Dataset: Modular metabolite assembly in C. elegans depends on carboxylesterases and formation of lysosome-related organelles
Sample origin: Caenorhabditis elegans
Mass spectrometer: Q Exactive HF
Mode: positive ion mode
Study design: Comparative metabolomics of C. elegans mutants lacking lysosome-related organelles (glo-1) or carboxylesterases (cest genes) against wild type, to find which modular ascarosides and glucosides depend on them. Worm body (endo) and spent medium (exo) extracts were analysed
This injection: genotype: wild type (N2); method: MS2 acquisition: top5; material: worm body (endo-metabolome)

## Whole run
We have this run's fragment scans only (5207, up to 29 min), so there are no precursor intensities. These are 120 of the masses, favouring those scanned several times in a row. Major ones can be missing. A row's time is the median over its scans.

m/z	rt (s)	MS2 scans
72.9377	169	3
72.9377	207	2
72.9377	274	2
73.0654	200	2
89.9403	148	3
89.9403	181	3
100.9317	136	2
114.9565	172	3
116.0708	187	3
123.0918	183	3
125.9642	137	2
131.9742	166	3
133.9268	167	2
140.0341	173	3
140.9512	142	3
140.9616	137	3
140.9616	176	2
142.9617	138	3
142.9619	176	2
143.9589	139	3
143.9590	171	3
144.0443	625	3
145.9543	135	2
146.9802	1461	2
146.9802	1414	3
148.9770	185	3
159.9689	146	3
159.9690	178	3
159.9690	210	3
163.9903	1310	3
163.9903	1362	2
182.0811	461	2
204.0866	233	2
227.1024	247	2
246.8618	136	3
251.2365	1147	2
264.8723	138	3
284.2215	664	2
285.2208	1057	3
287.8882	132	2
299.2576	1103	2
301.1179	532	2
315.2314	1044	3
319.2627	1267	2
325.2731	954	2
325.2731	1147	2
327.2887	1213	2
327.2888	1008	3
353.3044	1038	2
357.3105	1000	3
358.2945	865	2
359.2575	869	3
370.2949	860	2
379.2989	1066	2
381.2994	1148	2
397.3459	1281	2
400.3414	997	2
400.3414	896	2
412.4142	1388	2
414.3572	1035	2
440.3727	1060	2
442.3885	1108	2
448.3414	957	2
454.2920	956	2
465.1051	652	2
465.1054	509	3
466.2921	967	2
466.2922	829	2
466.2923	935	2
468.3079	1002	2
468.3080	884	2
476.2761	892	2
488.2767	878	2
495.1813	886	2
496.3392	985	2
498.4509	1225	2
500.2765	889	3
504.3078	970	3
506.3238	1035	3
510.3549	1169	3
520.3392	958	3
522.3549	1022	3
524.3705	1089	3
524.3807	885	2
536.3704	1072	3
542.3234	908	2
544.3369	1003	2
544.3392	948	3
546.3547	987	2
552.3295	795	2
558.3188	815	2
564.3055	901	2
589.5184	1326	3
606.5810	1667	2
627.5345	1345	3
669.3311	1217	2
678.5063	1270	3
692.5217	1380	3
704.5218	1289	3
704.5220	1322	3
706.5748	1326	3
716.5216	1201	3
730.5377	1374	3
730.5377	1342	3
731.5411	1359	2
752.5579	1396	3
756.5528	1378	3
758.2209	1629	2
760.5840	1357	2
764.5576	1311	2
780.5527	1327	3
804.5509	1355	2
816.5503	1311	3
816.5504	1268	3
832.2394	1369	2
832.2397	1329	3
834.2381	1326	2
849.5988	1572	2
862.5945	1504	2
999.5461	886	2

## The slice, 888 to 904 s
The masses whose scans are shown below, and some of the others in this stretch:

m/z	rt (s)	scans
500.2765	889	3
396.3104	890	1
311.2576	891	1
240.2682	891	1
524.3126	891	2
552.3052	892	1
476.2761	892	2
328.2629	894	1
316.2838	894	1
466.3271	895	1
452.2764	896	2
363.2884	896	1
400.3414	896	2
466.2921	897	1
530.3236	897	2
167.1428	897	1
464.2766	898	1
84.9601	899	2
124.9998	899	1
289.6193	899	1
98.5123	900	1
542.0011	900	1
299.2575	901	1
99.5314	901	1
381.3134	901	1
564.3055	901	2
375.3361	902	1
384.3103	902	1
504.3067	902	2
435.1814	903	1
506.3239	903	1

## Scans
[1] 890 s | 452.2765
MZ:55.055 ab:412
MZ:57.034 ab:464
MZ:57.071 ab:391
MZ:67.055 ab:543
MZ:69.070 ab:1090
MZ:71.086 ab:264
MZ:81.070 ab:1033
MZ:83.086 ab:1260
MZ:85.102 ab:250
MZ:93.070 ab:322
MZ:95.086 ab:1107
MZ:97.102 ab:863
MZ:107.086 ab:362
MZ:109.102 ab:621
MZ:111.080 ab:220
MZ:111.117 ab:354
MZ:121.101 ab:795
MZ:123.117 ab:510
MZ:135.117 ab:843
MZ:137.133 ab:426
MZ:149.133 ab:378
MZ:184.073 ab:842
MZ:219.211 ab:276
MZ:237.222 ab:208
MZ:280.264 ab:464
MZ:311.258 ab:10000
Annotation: The ion is C21H43NO7P+.

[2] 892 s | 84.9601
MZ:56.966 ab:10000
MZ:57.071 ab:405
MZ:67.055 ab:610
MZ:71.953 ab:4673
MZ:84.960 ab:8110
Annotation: Likely inorganic or metal-containing ion. A better scan would help confirm this. Confidence 0.78.

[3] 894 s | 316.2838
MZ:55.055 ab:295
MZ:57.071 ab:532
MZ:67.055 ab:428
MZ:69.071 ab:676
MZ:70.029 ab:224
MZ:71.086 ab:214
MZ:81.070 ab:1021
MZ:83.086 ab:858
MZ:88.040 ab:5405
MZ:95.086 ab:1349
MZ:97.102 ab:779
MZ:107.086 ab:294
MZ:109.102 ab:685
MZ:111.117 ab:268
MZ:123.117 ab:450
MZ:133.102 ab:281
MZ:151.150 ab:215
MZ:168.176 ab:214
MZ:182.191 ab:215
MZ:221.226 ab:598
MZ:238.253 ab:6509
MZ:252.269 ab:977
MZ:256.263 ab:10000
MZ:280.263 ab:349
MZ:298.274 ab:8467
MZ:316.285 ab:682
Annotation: The ion is C18H38NO3+.

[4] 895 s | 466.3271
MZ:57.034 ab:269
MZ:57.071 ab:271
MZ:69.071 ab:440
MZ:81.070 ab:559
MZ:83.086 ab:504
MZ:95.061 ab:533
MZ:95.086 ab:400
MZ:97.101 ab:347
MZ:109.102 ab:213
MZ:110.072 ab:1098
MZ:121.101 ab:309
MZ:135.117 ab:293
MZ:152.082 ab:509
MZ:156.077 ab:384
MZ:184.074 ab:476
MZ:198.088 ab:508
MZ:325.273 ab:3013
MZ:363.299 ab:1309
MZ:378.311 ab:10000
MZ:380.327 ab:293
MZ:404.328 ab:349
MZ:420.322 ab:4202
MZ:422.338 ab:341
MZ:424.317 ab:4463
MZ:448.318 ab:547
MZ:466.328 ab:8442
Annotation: Low-mass fragments fit 152.082 C7H10N3O+, 110.072 C5H8N3+, 95.061 C5H7N2+, 83.086 C6H11+, 81.070 C6H9+.

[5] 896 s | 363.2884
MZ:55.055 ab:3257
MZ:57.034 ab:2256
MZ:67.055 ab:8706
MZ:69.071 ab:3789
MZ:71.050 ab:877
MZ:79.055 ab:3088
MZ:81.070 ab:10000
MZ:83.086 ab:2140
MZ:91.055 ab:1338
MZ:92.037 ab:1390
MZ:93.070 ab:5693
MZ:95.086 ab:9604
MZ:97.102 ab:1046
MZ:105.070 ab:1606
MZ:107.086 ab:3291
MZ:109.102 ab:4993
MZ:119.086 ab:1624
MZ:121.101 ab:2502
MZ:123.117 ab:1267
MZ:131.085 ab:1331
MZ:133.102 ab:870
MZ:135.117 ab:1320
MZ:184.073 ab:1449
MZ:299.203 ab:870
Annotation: Likely formula C23H40O4 ([M+H-H2O]+, ion C23H39O3+). Confidence 0.76.
Peaks: 55.055 C4H7+ | 57.034 C3H5O+ | 67.055 C5H7+ | 69.071 C5H9+ | 71.050 C4H7O+ | 79.055 C6H7+ | 81.070 C6H9+ | 83.086 C6H11+ | 91.055 C7H7+ | 93.070 C7H9+ | 95.086 C7H11+ | 97.102 C7H13+ | 105.070 C8H9+ | 107.086 C8H11+ | 109.102 C8H13+ | 119.086 C9H11+ | 121.101 C9H13+ | 123.117 C9H15+ | 131.085 C10H11+ | 133.102 C10H13+ | 135.117 C10H15+

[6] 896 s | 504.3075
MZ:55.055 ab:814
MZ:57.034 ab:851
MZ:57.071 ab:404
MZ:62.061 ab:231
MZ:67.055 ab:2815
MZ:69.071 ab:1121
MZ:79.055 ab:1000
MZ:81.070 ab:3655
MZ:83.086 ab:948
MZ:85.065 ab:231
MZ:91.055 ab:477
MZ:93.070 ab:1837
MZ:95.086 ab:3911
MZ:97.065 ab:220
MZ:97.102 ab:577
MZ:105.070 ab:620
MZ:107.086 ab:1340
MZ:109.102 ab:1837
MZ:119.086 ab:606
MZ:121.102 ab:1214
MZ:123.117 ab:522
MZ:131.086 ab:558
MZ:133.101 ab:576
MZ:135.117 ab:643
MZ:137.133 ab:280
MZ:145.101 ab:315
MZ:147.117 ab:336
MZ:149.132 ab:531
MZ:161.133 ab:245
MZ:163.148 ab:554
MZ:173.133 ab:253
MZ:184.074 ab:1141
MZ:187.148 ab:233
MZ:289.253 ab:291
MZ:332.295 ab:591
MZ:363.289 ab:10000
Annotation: The ion is C25H47NO7P+. Confidence 1.00. Likely class: Glycerophospholipids.
Peaks: 55.055 C4H7+ | 57.034 C3H5O+ | 57.071 C4H9+ | 67.055 C5H7+ | 69.071 C5H9+ | 79.055 C6H7+ | 81.070 C6H9+ | 83.086 C6H11+ | 91.055 C7H7+ | 93.070 C7H9+ | 95.086 C7H11+ | 97.102 C7H13+ | 105.070 C8H9+ | 107.086 C8H11+ | 109.102 C8H13+ | 119.086 C9H11+ | 121.102 C9H13+ | 123.117 C9H15+ | 131.086 C10H11+ | 133.101 C10H13+ | 135.117 C10H15+ | 149.132 C11H17+ | 163.148 C12H19+ | 184.074 C5H15NO4P+ | 332.295 C22H38NO+

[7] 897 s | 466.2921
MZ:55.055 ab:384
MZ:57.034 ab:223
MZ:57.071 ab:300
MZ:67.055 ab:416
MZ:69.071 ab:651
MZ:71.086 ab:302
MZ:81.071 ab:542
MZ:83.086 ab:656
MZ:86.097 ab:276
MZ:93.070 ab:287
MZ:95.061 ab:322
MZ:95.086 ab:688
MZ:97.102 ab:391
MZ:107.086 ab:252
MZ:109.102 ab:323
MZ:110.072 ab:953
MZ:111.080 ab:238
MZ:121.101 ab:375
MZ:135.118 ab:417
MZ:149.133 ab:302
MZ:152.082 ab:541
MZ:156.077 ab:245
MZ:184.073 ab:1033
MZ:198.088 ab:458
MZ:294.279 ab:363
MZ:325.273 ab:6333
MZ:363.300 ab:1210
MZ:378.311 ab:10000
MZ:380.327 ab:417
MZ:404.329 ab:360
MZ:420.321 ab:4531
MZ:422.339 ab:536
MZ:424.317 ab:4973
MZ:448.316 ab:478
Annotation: Ion formula probably C22H45NO7P+.

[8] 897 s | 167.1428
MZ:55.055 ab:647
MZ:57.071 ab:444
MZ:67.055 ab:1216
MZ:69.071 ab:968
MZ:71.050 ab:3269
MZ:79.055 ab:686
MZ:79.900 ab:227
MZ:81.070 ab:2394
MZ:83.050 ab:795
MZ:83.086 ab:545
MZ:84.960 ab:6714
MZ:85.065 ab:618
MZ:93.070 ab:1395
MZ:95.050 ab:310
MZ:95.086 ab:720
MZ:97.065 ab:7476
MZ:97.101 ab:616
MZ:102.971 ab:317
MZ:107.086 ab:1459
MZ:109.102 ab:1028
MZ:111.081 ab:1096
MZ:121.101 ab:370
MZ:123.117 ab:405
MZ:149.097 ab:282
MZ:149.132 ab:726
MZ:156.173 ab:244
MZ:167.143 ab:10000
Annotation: Likely formula C11H18O ([M+H]+, ion C11H19O+). Confidence 0.76.
Peaks: 55.055 C4H7+ | 57.071 C4H9+ | 67.055 C5H7+ | 69.071 C5H9+ (C6H10O lost) | 71.050 C4H7O+ (C7H12 lost) | 79.055 C6H7+ (C5H12O lost) | 81.070 C6H9+ (C5H10O lost) | 83.050 C5H7O+ (C6H12 lost) | 83.086 C6H11+ (C5H8O lost) | 85.065 C5H9O+ (C6H10 lost) | 93.070 C7H9+ (C4H10O lost) | 95.050 C6H7O+ (C5H12 lost) | 95.086 C7H11+ (C4H8O lost) | 97.065 C6H9O+ (C5H10 lost) | 97.101 C7H13+ (C4H6O lost) | 107.086 C8H11+ (C3H8O lost) | 109.102 C8H13+ (C3H6O lost) | 111.081 C7H11O+ (C4H8 lost) | 121.101 C9H13+ (C2H6O lost) | 123.117 C9H15+ (C2H4O lost) | 149.132 C11H17+ (H2O lost) | 167.143 precursor
Candidates for C11H18O [M+H]+, with the chance of each: undeca-3,5-dien-2-one, CCCCCC=CC=CC(C)=O (0.13) | undeca-1,3,5-trien-1-ol, CCCCCC=CC=CC=CO (0.07) | something else (0.80)

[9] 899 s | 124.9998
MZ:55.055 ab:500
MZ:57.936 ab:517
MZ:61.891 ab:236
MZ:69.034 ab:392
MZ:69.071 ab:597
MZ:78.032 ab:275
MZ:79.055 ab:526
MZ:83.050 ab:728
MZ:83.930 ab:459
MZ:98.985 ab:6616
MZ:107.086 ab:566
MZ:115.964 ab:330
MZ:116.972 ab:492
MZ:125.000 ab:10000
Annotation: Likely inorganic or metal-containing ion. A better scan would help confirm this. Confidence 0.77.

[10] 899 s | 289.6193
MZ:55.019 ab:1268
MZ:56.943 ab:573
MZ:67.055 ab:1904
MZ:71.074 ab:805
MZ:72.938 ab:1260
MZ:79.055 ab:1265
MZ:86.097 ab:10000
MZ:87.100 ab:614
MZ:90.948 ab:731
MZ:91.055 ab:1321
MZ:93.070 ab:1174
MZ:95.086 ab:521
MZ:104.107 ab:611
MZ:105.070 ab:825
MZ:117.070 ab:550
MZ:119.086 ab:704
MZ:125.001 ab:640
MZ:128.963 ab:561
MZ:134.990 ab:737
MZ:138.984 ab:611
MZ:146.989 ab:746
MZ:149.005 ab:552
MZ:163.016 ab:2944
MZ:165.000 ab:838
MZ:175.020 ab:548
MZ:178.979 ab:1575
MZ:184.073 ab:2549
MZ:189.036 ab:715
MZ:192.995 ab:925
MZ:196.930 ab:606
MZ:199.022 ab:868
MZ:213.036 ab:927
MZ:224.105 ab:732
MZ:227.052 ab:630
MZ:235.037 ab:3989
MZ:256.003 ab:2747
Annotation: Low-mass fragments fit 86.097 C5H12N+, 79.055 C6H7+, 67.055 C5H7+.

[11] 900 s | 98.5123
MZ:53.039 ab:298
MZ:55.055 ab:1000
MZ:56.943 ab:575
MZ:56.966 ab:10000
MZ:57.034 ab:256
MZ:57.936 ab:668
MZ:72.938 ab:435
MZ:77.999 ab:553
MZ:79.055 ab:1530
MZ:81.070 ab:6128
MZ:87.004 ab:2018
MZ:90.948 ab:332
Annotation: Not annotated.

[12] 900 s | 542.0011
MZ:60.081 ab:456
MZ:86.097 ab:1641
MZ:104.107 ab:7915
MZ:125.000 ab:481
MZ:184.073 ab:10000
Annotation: Low-mass fragments fit 104.107 C5H14NO+, 86.097 C5H12N+. Possible markers: 104.107 (choline).

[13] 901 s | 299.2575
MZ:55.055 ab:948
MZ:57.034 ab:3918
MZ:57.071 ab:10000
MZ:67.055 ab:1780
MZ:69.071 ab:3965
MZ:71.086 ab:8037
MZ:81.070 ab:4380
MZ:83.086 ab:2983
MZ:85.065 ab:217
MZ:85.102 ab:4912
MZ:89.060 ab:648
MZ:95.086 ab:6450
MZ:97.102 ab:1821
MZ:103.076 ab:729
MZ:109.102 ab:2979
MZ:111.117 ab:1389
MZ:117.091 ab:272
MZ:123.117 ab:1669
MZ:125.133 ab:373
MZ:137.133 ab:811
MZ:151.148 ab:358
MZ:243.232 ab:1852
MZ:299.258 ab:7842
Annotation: The ion is C18H35O3+. Confidence 1.00. Likely class: Glycerolipids.
Peaks: 55.055 C4H7+ | 57.034 C3H5O+ | 57.071 C4H9+ | 67.055 C5H7+ | 69.071 C5H9+ | 71.086 C5H11+ | 81.070 C6H9+ | 83.086 C6H11+ | 85.102 C6H13+ | 95.086 C7H11+ | 97.102 C7H13+ | 103.076 C5H11O2+ | 109.102 C8H13+ | 111.117 C8H15+ | 123.117 C9H15+ | 137.133 C10H17+ | 243.232 C15H31O2+ (C3H4O lost) | 299.258 precursor

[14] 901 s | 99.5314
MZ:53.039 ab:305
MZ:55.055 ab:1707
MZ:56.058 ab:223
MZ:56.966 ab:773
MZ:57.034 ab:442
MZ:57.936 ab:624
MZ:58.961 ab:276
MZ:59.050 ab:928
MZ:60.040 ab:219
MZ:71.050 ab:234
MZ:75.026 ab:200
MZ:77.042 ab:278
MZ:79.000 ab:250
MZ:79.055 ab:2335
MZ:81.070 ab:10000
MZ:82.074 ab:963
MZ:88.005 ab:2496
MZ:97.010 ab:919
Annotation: Not annotated.

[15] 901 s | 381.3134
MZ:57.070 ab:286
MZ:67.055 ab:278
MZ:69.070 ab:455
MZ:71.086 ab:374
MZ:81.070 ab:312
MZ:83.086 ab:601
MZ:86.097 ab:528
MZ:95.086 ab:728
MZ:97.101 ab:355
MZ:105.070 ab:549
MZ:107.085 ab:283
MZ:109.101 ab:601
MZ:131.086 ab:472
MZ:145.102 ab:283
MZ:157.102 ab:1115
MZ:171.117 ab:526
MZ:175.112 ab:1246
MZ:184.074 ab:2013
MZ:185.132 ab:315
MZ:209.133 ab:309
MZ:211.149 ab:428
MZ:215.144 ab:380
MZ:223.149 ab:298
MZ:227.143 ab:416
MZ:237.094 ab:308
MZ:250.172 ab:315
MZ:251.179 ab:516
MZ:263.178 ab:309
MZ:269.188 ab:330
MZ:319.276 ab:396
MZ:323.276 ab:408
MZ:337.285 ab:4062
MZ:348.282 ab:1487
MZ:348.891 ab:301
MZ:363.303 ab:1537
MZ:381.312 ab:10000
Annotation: Low-mass fragments fit 171.117 C13H15+, 157.102 C12H13+, 145.102 C11H13+, 131.086 C10H11+, 109.101 C8H13+, 105.070 C8H9+, 97.101 C7H13+, 95.086 C7H11+, 86.097 C5H12N+, 83.086 C6H11+, 81.070 C6H9+, 71.086 C5H11+, 69.070 C5H9+, 67.055 C5H7+, 57.070 C4H9+.

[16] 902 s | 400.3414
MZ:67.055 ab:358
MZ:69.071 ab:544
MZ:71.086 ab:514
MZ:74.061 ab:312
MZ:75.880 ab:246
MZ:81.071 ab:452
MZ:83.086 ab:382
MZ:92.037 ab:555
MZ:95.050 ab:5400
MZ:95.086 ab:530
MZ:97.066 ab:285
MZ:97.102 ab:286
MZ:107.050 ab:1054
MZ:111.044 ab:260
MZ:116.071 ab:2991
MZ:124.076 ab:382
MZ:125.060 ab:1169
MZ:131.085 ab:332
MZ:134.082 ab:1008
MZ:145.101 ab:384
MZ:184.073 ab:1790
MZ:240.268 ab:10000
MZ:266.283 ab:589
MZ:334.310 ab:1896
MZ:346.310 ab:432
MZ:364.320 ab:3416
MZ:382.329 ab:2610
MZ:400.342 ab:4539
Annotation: The ion is C23H46NO4+. Confidence 0.99.
Peaks: 69.071 C5H9+ | 71.086 C5H11+ | 81.071 C6H9+ | 95.050 C6H7O+ | 95.086 C7H11+ | 107.050 C7H7O+ | 116.071 C5H10NO2+ | 125.060 C7H9O2+ | 134.082 C5H12NO3+ | 240.268 C16H34N+ | 400.342 precursor

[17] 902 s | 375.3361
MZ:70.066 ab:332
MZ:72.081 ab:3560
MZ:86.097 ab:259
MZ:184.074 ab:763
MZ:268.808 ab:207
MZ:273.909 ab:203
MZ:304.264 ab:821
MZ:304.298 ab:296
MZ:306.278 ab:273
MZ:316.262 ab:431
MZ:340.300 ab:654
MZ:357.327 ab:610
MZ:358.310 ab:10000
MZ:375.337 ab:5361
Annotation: Likely formula C24H42N2O ([M+H]+, ion C24H43N2O+). Confidence 0.76.
Peaks: 72.081 C4H10N+ | 304.264 C20H34NO+ (C4H9N lost) | 340.300 C24H38N+ (H2O + NH3 lost) | 357.327 C24H41N2+ (H2O lost) | 358.310 C24H40NO+ (NH3 lost) | 375.337 precursor

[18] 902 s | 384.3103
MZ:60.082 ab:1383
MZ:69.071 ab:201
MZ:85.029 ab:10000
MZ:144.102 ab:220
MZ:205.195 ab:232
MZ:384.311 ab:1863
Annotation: Fragments are those of a acylcarnitine. Mass fits CAR 15:1, C22H41NO4, as [M+H]+.
Peaks: 60.082 C3H10N+ | 85.029 C4H5O2+ | 384.311 precursor

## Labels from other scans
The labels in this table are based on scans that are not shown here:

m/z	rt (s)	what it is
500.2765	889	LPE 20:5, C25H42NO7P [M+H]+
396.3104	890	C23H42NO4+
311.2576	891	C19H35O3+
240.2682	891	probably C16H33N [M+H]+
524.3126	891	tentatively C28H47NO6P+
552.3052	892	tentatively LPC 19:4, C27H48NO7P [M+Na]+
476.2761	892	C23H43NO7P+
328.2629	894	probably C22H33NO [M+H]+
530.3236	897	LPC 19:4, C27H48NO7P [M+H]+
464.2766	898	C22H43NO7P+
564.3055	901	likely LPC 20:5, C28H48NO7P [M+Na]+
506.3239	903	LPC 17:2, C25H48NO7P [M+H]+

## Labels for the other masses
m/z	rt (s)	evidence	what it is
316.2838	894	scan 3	probably C18H38NO3+
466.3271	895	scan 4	unlabelled
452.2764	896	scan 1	probably C21H43NO7P+
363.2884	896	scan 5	probably C23H40O4 [M+H-H2O]+
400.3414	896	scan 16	C23H46NO4+
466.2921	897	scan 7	tentatively C22H45NO7P+
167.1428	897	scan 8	probably C11H18O [M+H]+
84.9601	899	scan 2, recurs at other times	probably an inorganic or metal-containing ion (perhaps background, or a peak's tail)
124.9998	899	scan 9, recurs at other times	probably an inorganic or metal-containing ion (perhaps background, or a peak's tail)
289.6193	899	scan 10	unlabelled
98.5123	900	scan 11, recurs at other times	unlabelled (perhaps background, or a peak's tail)
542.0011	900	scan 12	unlabelled
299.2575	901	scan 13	C18H35O3+
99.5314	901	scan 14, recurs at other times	unlabelled (perhaps background, or a peak's tail)
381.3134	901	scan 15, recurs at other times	unlabelled (perhaps background, or a peak's tail)
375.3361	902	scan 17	probably C24H42N2O [M+H]+
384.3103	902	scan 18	CAR 15:1, C22H41NO4 [M+H]+
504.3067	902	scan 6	C25H47NO7P+
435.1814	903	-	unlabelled